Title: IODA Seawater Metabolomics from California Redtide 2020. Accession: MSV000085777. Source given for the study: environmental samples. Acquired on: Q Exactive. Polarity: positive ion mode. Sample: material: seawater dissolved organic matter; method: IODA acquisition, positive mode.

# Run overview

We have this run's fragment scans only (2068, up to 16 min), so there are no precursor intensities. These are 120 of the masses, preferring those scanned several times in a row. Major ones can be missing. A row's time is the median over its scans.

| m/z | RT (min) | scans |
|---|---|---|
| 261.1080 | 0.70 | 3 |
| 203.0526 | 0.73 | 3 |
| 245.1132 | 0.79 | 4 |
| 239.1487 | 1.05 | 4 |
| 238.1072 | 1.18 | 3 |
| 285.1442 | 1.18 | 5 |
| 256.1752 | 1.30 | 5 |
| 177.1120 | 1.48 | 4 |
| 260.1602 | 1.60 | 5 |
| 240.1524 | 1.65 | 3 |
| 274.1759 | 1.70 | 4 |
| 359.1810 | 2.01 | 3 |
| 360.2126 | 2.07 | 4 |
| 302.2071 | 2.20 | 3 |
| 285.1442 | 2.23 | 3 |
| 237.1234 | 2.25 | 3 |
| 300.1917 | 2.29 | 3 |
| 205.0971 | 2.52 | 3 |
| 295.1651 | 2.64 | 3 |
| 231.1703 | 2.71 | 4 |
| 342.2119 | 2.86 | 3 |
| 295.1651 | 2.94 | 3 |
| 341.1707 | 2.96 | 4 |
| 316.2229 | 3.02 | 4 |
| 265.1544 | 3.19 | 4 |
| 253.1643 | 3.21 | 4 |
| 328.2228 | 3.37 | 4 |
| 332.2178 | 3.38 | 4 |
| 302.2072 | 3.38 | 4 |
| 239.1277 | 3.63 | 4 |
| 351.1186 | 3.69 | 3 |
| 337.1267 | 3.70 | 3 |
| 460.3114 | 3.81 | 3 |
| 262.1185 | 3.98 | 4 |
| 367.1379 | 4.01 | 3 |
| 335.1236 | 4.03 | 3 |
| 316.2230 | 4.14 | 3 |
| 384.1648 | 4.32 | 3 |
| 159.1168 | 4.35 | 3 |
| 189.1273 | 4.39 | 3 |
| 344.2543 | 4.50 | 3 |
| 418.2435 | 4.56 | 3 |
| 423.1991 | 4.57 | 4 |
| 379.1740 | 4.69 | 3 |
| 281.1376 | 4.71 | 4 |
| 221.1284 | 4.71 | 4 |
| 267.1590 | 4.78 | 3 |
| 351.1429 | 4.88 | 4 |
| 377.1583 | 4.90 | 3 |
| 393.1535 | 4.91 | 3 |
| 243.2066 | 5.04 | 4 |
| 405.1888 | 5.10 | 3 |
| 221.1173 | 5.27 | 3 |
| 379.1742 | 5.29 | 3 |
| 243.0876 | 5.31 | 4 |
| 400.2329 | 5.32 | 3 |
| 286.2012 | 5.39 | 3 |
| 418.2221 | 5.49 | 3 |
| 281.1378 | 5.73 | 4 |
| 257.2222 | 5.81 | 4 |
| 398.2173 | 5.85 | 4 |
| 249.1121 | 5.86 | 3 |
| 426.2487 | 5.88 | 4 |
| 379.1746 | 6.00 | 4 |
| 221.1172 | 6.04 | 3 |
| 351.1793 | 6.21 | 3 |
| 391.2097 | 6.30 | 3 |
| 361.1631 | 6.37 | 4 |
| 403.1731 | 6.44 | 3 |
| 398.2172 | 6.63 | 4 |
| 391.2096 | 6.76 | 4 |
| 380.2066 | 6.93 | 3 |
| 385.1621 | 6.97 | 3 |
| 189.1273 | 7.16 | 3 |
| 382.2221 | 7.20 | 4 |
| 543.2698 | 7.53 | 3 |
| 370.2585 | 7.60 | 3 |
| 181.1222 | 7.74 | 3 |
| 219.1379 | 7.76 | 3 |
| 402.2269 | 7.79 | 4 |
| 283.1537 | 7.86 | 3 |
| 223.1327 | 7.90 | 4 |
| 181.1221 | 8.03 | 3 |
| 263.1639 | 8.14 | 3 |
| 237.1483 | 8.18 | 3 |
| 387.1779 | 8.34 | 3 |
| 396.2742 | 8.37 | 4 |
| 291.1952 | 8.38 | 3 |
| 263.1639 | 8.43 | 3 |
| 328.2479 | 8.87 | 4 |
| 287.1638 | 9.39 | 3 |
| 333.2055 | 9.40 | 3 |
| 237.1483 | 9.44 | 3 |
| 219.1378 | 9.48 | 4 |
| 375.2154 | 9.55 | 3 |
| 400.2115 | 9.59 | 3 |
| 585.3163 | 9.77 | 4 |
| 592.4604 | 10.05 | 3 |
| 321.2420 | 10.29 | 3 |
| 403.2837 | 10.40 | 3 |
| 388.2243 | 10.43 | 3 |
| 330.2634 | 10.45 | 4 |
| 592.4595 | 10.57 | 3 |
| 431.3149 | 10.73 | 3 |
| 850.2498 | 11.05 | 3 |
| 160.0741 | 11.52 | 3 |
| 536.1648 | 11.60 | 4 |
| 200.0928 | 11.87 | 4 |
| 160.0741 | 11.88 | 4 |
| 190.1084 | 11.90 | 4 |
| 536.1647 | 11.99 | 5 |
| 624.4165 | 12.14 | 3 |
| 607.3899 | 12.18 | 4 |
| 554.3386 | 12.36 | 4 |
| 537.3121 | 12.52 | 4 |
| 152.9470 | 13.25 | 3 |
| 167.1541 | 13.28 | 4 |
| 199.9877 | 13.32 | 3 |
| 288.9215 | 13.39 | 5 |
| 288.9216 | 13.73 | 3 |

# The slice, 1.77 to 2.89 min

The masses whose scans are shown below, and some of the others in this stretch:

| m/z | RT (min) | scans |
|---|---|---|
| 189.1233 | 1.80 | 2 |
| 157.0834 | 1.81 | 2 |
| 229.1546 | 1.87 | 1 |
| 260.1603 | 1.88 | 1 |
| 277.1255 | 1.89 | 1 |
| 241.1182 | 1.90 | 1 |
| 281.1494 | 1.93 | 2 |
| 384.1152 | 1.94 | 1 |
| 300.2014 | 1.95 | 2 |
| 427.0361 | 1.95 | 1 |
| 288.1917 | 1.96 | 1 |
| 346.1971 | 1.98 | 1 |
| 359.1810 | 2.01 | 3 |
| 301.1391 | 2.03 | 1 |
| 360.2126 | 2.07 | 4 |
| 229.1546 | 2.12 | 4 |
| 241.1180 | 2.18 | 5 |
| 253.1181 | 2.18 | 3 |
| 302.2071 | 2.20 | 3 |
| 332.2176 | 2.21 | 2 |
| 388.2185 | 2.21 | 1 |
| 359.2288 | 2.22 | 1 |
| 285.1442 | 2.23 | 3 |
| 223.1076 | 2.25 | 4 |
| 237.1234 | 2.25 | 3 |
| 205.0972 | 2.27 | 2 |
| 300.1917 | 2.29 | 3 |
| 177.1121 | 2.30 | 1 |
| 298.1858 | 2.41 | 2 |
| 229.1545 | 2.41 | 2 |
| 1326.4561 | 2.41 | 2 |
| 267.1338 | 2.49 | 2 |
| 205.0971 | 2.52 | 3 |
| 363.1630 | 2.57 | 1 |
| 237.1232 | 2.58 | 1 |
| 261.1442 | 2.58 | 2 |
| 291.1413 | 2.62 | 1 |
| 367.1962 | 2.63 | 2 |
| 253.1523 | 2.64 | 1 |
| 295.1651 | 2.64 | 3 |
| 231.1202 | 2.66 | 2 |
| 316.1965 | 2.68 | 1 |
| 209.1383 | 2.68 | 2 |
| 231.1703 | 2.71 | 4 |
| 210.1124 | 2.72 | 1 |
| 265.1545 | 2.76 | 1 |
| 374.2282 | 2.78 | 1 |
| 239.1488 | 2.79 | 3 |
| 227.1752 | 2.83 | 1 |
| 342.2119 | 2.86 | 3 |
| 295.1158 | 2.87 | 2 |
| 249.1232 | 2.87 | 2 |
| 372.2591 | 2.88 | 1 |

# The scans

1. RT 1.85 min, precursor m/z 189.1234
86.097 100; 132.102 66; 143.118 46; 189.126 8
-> C8H17N2O3+; most likely C8H16N2O3 as [M+H]+. No structure assigned. Estimated probability 0.98.
Possible structures for C8H16N2O3 [M+H]+ (probability):
Gly-Ile, CCC(C)C(NC(=O)CN)C(=O)O 0.16
Gly-Leu, CC(C)CC(NC(=O)CN)C(=O)O 0.12
other 0.72
Peak formulas, by exact mass:
m/z 86.097 C5H12N+
m/z 132.102 C6H14NO2+
m/z 143.118 C7H15N2O+

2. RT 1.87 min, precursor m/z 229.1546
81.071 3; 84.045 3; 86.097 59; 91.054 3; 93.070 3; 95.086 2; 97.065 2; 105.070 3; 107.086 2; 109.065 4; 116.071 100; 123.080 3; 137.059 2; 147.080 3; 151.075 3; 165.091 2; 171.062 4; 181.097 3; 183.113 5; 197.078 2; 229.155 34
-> C11H21N2O3+; most likely C11H20N2O3 as [M+H]+. No structure assigned. Estimated probability 0.95. Likely class: Carboxylic acids and derivatives.
Possible structures for C11H20N2O3 [M+H]+ (probability):
H-Ile-Pro-OH, CCC(C)C(N)C(=O)N1CCCC1C(=O)O 0.27
Leucylproline, CC(C)CC(N)C(=O)N1CCCC1C(=O)O 0.17
other 0.56
Peak formulas, by exact mass:
m/z 86.097 C5H12N+
m/z 116.071 C5H10NO2+
m/z 183.113 C9H15N2O2+
m/z 229.155 C11H21N2O3+ precursor

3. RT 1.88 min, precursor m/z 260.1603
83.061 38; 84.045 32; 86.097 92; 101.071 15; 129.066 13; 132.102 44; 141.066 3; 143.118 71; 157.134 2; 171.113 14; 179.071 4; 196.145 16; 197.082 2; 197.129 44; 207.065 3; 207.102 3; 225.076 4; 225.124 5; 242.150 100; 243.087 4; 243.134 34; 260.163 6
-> C11H22N3O4+; most likely C11H21N3O4 as [M+H]+. No structure assigned. Estimated probability 0.97. Likely class: Carboxylic acids and derivatives.
Possible structures for C11H21N3O4 [M+H]+ (probability):
Gln-Ile, CCC(C)C(NC(=O)C(N)CCC(N)=O)C(=O)O 0.10
Gln-Leu, CC(C)CC(NC(=O)C(N)CCC(N)=O)C(=O)O 0.06
other 0.84
Peak formulas, by exact mass:
m/z 83.061 C4H7N2+
m/z 84.045 C4H6NO+
m/z 86.097 C5H12N+
m/z 101.071 C4H9N2O+
m/z 129.066 C5H9N2O2+
m/z 132.102 C6H14NO2+
m/z 143.118 C7H15N2O+
m/z 171.113 C8H15N2O2+
m/z 196.145 C10H18N3O+
m/z 197.129 C10H17N2O2+
m/z 225.124 C11H17N2O3+
m/z 242.150 C11H20N3O3+
m/z 243.134 C11H19N2O4+
m/z 260.163 C11H22N3O4+ precursor

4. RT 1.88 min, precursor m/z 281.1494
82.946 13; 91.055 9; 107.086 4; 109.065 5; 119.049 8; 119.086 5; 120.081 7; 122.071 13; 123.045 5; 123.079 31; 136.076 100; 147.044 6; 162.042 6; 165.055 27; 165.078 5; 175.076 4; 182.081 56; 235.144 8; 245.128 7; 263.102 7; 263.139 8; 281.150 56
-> C14H21N2O4+; most likely C14H20N2O4 as [M+H]+. No structure assigned. Estimated probability 0.95.
Possible structures for C14H20N2O4 [M+H]+ (probability):
2-(5-aminopentanoylamino)-3-(4-hydroxyphenyl)propanoic acid, NCCCCC(=O)NC(Cc1ccc(O)cc1)C(=O)O 0.07
Val-Tyr, CC(C)C(N)C(=O)NC(Cc1ccc(O)cc1)C(=O)O 0.06
other 0.87
Peak formulas, by exact mass:
m/z 91.055 C7H7+
m/z 107.086 C8H11+
m/z 109.065 C7H9O+
m/z 119.049 C8H7O+
m/z 119.086 C9H11+
m/z 120.081 C8H10N+
m/z 123.045 C7H7O2+
m/z 136.076 C8H10NO+
m/z 147.044 C9H7O2+
m/z 165.055 C9H9O3+
m/z 182.081 C9H12NO3+
m/z 235.144 C13H19N2O2+
m/z 245.128 C14H17N2O2+
m/z 263.139 C14H19N2O3+
m/z 281.150 C14H21N2O4+ precursor

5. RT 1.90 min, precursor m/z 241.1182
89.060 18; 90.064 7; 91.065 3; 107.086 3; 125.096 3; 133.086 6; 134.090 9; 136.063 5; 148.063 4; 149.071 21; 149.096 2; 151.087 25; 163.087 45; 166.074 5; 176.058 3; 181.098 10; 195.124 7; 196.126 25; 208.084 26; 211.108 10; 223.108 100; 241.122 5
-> C11H17N2O4+; most likely C11H16N2O4 as [M+H]+. No structure assigned. Estimated probability 0.97.
Peak formulas, by exact mass:
m/z 89.060 C4H9O2+
m/z 149.071 C8H9N2O+
m/z 151.087 C8H11N2O+
m/z 163.087 C9H11N2O+
m/z 181.098 C9H13N2O2+
m/z 208.084 C10H12N2O3+•
m/z 211.108 C10H15N2O3+
m/z 223.108 C11H15N2O3+

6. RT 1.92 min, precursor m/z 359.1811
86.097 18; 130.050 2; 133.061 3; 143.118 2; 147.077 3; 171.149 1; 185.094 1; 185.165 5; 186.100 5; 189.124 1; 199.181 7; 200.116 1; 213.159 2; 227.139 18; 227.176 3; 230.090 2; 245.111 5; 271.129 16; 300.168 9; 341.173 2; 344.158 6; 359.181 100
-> Best ion formula, uncertain: C16H27N2O7+. Estimated probability 0.59.
Peak formulas, by exact mass:
m/z 86.097 C5H12N+
m/z 130.050 C5H8NO3+
m/z 133.061 C4H9N2O3+
m/z 143.118 C7H15N2O+
m/z 147.077 C5H11N2O3+
m/z 171.149 C9H19N2O+
m/z 185.165 C10H21N2O+
m/z 189.124 C8H17N2O3+
m/z 199.181 C11H23N2O+
m/z 213.159 C11H21N2O2+
m/z 227.139 C11H19N2O3+
m/z 227.176 C12H23N2O2+
m/z 271.129 C12H19N2O5+
m/z 300.168 C14H24N2O5+•
m/z 344.158 C15H24N2O7+•
m/z 359.181 C16H27N2O7+ precursor

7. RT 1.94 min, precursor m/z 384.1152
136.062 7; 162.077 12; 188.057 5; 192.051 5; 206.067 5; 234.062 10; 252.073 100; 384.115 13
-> Putatively S-N6-succinyladenosine (C14H17N5O8, [M+H]+): O=C(O)CC(Nc1ncnc2c1ncn2C1OC(CO)C(O)C1O)C(=O)O.
Peak formulas, by exact mass:
m/z 136.062 C5H6N5+ protonated adenine
m/z 162.077 C7H8N5+
m/z 188.057 C8H6N5O+
m/z 206.067 C8H8N5O2+
m/z 252.073 C9H10N5O4+ from *n1cnc2c(NC(CC(=O)O)C(=O)O)ncnc21
m/z 384.115 C14H18N5O8+ precursor

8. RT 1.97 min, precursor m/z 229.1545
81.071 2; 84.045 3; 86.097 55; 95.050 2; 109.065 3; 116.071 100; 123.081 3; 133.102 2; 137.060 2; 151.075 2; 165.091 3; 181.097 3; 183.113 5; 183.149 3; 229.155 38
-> C11H21N2O3+; most likely C11H20N2O3 as [M+H]+. No structure assigned. Estimated probability 0.96.
Possible structures for C11H20N2O3 [M+H]+ (probability):
H-Ile-Pro-OH, CCC(C)C(N)C(=O)N1CCCC1C(=O)O 0.18
Leucylproline, CC(C)CC(N)C(=O)N1CCCC1C(=O)O 0.14
other 0.68
Peak formulas, by exact mass:
m/z 86.097 C5H12N+
m/z 116.071 C5H10NO2+
m/z 183.113 C9H15N2O2+
m/z 229.155 C11H21N2O3+ precursor

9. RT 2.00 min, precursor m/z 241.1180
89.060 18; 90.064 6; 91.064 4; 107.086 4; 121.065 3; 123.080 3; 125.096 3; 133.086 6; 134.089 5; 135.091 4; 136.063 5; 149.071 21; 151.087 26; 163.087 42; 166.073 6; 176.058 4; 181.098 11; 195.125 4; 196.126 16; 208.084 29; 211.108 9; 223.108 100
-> C11H17N2O4+; most likely C11H16N2O4 as [M+H]+. No structure assigned. Estimated probability 0.97.
Peak formulas, by exact mass:
m/z 89.060 C4H9O2+
m/z 107.086 C8H11+
m/z 149.071 C8H9N2O+
m/z 151.087 C8H11N2O+
m/z 163.087 C9H11N2O+
m/z 181.098 C9H13N2O2+
m/z 208.084 C10H12N2O3+•
m/z 211.108 C10H15N2O3+
m/z 223.108 C11H15N2O3+

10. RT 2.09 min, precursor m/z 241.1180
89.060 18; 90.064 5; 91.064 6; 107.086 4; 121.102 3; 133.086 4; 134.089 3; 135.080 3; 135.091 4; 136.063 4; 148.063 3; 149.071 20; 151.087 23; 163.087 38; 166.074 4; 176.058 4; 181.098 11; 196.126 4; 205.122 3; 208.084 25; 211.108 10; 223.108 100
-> C11H17N2O4+; most likely C11H16N2O4 as [M+H]+. No structure assigned. Estimated probability 0.97.
Peak formulas, by exact mass:
m/z 89.060 C4H9O2+
m/z 107.086 C8H11+
m/z 149.071 C8H9N2O+
m/z 151.087 C8H11N2O+
m/z 163.087 C9H11N2O+
m/z 181.098 C9H13N2O2+
m/z 208.084 C10H12N2O3+•
m/z 211.108 C10H15N2O3+
m/z 223.108 C11H15N2O3+

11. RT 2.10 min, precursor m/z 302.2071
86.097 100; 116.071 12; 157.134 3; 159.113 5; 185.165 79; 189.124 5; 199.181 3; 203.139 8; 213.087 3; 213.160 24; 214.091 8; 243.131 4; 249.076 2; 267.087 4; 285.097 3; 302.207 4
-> C14H28N3O4+; most likely C14H27N3O4 as [M+H]+. No structure assigned. Estimated probability 0.98.
Possible structures for C14H27N3O4 [M+H]+ (probability):
Ile-Val-Ala, CCC(C)C(N)C(=O)NC(C(=O)NC(C)C(=O)O)C(C)C 0.06
Leu-Val-Ala, CC(C)CC(N)C(=O)NC(C(=O)NC(C)C(=O)O)C(C)C 0.04
other 0.90
Peak formulas, by exact mass:
m/z 86.097 C5H12N+
m/z 116.071 C5H10NO2+
m/z 159.113 C7H15N2O2+
m/z 185.165 C10H21N2O+
m/z 189.124 C8H17N2O3+
m/z 203.139 C9H19N2O3+
m/z 213.160 C11H21N2O2+
m/z 302.207 C14H28N3O4+ precursor

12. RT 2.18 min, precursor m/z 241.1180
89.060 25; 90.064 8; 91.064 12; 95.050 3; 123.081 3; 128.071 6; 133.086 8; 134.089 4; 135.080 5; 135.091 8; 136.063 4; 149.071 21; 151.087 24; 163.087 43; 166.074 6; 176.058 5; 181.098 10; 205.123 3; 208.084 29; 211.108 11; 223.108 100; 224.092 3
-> C11H17N2O4+; most likely C11H16N2O4 as [M+H]+. No structure assigned. Estimated probability 0.95.
Peak formulas, by exact mass:
m/z 89.060 C4H9O2+
m/z 128.071 C6H10NO2+
m/z 149.071 C8H9N2O+
m/z 151.087 C8H11N2O+
m/z 163.087 C9H11N2O+
m/z 181.098 C9H13N2O2+
m/z 208.084 C10H12N2O3+•
m/z 211.108 C10H15N2O3+
m/z 223.108 C11H15N2O3+

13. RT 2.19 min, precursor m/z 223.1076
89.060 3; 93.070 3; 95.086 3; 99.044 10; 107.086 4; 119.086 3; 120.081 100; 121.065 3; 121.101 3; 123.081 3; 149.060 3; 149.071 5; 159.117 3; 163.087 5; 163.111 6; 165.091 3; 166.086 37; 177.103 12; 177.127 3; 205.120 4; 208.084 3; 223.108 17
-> Ion formula C11H15N2O3+; adduct and structure open. Estimated probability 1.00. Likely class: Carboxylic acids and derivatives.
Peak formulas, by exact mass:
m/z 99.044 C5H7O2+
m/z 120.081 C8H10N+
m/z 149.071 C8H9N2O+
m/z 163.087 C9H11N2O+
m/z 166.086 C9H12NO2+
m/z 177.103 C10H13N2O+
m/z 223.108 C11H15N2O3+ precursor

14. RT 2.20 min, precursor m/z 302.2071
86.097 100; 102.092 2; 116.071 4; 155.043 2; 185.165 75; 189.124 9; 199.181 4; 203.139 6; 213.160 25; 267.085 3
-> C14H28N3O4+; most likely C14H27N3O4 as [M+H]+. No structure assigned. Estimated probability 0.98.
Peak formulas, by exact mass:
m/z 86.097 C5H12N+
m/z 116.071 C5H10NO2+
m/z 185.165 C10H21N2O+
m/z 189.124 C8H17N2O3+
m/z 203.139 C9H19N2O3+
m/z 213.160 C11H21N2O2+

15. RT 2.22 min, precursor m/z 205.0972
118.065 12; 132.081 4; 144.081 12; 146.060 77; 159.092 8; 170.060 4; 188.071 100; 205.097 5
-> Putatively Tryptophan (C11H12N2O2, [M+H]+): c12ccccc1[nH]cc2CC(N)C(=O)O Alternative with the same formula: O=C(O)CNCc1c[nH]c2ccccc12.
Peak formulas, by exact mass:
m/z 118.065 C8H8N+
m/z 132.081 C9H10N+
m/z 144.081 C10H10N+
m/z 146.060 C9H8NO+
m/z 159.092 C10H11N2+
m/z 170.060 C11H8NO+
m/z 188.071 C11H10NO2+
m/z 205.097 C11H13N2O2+ precursor

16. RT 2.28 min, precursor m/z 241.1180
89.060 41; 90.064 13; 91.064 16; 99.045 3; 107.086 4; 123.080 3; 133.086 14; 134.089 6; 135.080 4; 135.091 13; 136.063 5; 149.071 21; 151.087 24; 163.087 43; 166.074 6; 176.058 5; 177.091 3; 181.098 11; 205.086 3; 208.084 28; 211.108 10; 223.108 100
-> C11H17N2O4+; most likely C11H16N2O4 as [M+H]+. No structure assigned. Estimated probability 0.95.
Peak formulas, by exact mass:
m/z 89.060 C4H9O2+
m/z 149.071 C8H9N2O+
m/z 151.087 C8H11N2O+
m/z 163.087 C9H11N2O+
m/z 181.098 C9H13N2O2+
m/z 208.084 C10H12N2O3+•
m/z 211.108 C10H15N2O3+
m/z 223.108 C11H15N2O3+

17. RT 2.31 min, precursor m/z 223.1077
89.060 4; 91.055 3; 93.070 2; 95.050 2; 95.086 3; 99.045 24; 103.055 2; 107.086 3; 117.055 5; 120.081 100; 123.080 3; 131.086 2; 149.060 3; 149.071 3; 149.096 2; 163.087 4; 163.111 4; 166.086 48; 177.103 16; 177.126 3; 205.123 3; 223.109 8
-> Ion formula C11H15N2O3+; adduct and structure open. Estimated probability 1.00.
Peak formulas, by exact mass:
m/z 99.045 C5H7O2+
m/z 117.055 C5H9O3+
m/z 120.081 C8H10N+
m/z 163.087 C9H11N2O+
m/z 166.086 C9H12NO2+
m/z 177.103 C10H13N2O+
m/z 223.109 C11H15N2O3+ precursor

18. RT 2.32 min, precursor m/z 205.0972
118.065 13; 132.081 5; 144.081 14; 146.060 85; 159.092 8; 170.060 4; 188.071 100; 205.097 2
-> [M+H]+ of Tryptophan (C11H12N2O2); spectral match. NC(Cc1c[nH]c2ccccc12)C(=O)O The spectrum does not separate it from O=C(O)CNCc1c[nH]c2ccccc12.
Peak formulas, by exact mass:
m/z 118.065 C8H8N+
m/z 132.081 C9H10N+
m/z 144.081 C10H10N+
m/z 146.060 C9H8NO+
m/z 159.092 C10H11N2+
m/z 170.060 C11H8NO+
m/z 188.071 C11H10NO2+
m/z 205.097 C11H13N2O2+ precursor

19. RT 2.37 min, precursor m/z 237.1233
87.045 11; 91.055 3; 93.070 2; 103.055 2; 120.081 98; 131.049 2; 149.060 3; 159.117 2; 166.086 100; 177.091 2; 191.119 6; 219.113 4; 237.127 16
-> C12H17N2O3+; most likely C12H16N2O3 as [M+H]+. No structure assigned. Estimated probability 0.97. Likely class: Carboxylic acids and derivatives.
Possible structures for C12H16N2O3 [M+H]+ (probability):
Ala-phe, CC(N)C(=O)NC(Cc1ccccc1)C(=O)O 0.30
other 0.70
Peak formulas, by exact mass:
m/z 87.045 C4H7O2+
m/z 120.081 C8H10N+
m/z 166.086 C9H12NO2+
m/z 191.119 C11H15N2O+
m/z 219.113 C12H15N2O2+

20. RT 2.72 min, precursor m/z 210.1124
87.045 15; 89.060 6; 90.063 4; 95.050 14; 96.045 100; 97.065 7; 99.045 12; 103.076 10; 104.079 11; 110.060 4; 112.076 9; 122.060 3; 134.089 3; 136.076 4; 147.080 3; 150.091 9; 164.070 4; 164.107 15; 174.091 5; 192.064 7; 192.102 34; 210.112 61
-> Ion formula C11H16NO3+; adduct and structure open. Estimated probability 1.00.
Peak formulas, by exact mass:
m/z 87.045 C4H7O2+
m/z 95.050 C6H7O+
m/z 96.045 C5H6NO+
m/z 97.065 C6H9O+
m/z 99.045 C5H7O2+
m/z 103.076 C5H11O2+
m/z 112.076 C6H10NO+
m/z 150.091 C9H12NO+
m/z 164.107 C10H14NO+
m/z 174.091 C11H12NO+
m/z 192.102 C11H14NO2+
m/z 210.112 C11H16NO3+ precursor

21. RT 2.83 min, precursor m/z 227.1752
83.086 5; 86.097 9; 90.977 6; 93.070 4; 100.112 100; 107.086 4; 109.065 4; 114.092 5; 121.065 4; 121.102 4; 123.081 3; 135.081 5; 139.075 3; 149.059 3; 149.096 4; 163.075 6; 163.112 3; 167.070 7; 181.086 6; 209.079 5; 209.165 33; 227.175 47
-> Ion formula C12H23N2O2+; adduct and structure open. Estimated probability 0.92.
Peak formulas, by exact mass:
m/z 83.086 C6H11+
m/z 86.097 C5H12N+
m/z 93.070 C7H9+
m/z 100.112 C6H14N+
m/z 107.086 C8H11+
m/z 114.092 C6H12NO+
m/z 121.065 C8H9O+
m/z 209.165 C12H21N2O+
m/z 227.175 C12H23N2O2+ precursor

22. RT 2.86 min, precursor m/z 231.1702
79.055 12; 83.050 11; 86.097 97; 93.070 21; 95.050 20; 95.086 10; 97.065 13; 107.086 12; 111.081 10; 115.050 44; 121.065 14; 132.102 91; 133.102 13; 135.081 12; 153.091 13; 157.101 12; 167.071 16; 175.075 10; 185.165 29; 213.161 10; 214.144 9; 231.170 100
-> C11H23N2O3+; most likely C11H22N2O3 as [M+H]+. No structure assigned. Estimated probability 0.95.
Peak formulas, by exact mass:
m/z 79.055 C6H7+
m/z 83.050 C5H7O+
m/z 86.097 C5H12N+
m/z 93.070 C7H9+
m/z 95.050 C6H7O+
m/z 95.086 C7H11+
m/z 97.065 C6H9O+
m/z 107.086 C8H11+
m/z 111.081 C7H11O+
m/z 115.050 C4H7N2O2+
m/z 121.065 C8H9O+
m/z 132.102 C6H14NO2+
m/z 153.091 C9H13O2+
m/z 185.165 C10H21N2O+
m/z 214.144 C11H20NO3+
m/z 231.170 C11H23N2O3+ precursor

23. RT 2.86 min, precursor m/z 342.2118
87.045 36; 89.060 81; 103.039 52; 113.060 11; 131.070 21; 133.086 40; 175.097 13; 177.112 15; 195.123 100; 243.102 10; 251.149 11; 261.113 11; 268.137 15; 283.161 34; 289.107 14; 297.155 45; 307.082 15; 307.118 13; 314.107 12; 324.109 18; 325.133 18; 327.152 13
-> C14H32NO8+; most likely C14H28O8 as [M+NH4]+. No structure assigned. Estimated probability 0.93.
Peak formulas, by exact mass:
m/z 87.045 C4H7O2+
m/z 89.060 C4H9O2+
m/z 103.039 C4H7O3+
m/z 113.060 C6H9O2+
m/z 131.070 C6H11O3+
m/z 175.097 C8H15O4+
m/z 177.112 C8H17O4+
m/z 195.123 C8H19O5+
m/z 251.149 C11H23O6+
m/z 297.155 C12H25O8+

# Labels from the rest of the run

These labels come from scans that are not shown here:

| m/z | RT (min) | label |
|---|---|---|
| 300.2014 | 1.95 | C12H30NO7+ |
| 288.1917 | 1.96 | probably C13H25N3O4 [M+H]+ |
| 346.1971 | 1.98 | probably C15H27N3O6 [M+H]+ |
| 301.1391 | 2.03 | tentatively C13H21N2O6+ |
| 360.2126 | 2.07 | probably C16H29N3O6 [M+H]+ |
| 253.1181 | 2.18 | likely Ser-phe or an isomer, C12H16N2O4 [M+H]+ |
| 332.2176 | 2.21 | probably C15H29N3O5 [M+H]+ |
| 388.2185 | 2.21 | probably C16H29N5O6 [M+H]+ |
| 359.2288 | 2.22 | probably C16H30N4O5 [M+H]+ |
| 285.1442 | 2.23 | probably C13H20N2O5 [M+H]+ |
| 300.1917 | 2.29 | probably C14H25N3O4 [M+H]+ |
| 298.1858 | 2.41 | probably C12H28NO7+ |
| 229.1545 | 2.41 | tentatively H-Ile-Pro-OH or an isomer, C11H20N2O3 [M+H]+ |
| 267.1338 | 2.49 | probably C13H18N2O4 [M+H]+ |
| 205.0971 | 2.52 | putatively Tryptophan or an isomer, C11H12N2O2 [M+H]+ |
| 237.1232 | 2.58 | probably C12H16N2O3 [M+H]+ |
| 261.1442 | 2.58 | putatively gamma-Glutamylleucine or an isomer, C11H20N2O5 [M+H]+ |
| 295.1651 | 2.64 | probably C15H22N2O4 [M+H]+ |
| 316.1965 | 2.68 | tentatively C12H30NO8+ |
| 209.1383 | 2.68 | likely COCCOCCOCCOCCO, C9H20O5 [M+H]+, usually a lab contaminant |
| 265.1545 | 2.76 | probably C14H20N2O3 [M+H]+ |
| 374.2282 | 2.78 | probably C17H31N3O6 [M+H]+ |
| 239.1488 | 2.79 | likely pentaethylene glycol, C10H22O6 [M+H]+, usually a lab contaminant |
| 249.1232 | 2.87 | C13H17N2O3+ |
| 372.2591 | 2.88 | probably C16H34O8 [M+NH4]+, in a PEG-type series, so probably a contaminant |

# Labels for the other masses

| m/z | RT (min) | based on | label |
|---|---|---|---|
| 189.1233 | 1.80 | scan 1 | probably C8H16N2O3 [M+H]+ |
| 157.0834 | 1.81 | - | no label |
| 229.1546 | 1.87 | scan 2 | probably C11H20N2O3 [M+H]+ |
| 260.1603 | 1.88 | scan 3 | probably C11H21N3O4 [M+H]+ |
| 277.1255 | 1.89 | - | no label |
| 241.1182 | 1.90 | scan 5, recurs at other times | probably C11H16N2O4 [M+H]+ (perhaps background, or a peak's tail) |
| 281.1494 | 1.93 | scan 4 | probably C14H20N2O4 [M+H]+ |
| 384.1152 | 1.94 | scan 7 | putatively S-N6-succinyladenosine, C14H17N5O8 [M+H]+ |
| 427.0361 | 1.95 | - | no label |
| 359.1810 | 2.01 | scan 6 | tentatively C16H27N2O7+ |
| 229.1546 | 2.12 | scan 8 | probably C11H20N2O3 [M+H]+ |
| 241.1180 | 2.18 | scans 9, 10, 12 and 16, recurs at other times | probably C11H16N2O4 [M+H]+ (perhaps background, or a peak's tail) |
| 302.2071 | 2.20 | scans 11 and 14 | probably C14H27N3O4 [M+H]+ |
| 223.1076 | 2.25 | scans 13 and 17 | C11H15N2O3+ |
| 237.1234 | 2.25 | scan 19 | probably C12H16N2O3 [M+H]+ |
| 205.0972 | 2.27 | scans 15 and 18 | putatively Tryptophan or an isomer, C11H12N2O2 [M+H]+ |
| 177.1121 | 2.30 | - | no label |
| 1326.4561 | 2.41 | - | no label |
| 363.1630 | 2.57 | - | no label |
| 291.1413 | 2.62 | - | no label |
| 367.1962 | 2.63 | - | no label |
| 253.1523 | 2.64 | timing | probably [M+Na]+ of the molecule that gives 231.1703 (C11H22N2O3) |
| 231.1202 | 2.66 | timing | probably [M+Na]+ of the molecule that gives 209.1383 (likely COCCOCCOCCOCCO), usually a lab contaminant |
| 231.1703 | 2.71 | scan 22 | probably C11H22N2O3 [M+H]+ |
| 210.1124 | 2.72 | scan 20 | C11H16NO3+ |
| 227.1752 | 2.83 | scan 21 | C12H23N2O2+ |
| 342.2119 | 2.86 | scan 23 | probably C14H28O8 [M+NH4]+ |
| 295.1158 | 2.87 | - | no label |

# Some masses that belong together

- At 2.68 min, 2 masses probably come from one molecule, likely COCCOCCOCCOCCO (C9H20O5), usually a lab contaminant: 209.1383 [M+H]+ and 231.1202 [M+Na]+.
- At 2.71 min, 2 masses probably come from one molecule, C11H22N2O3: 231.1703 [M+H]+ and 253.1523 [M+Na]+.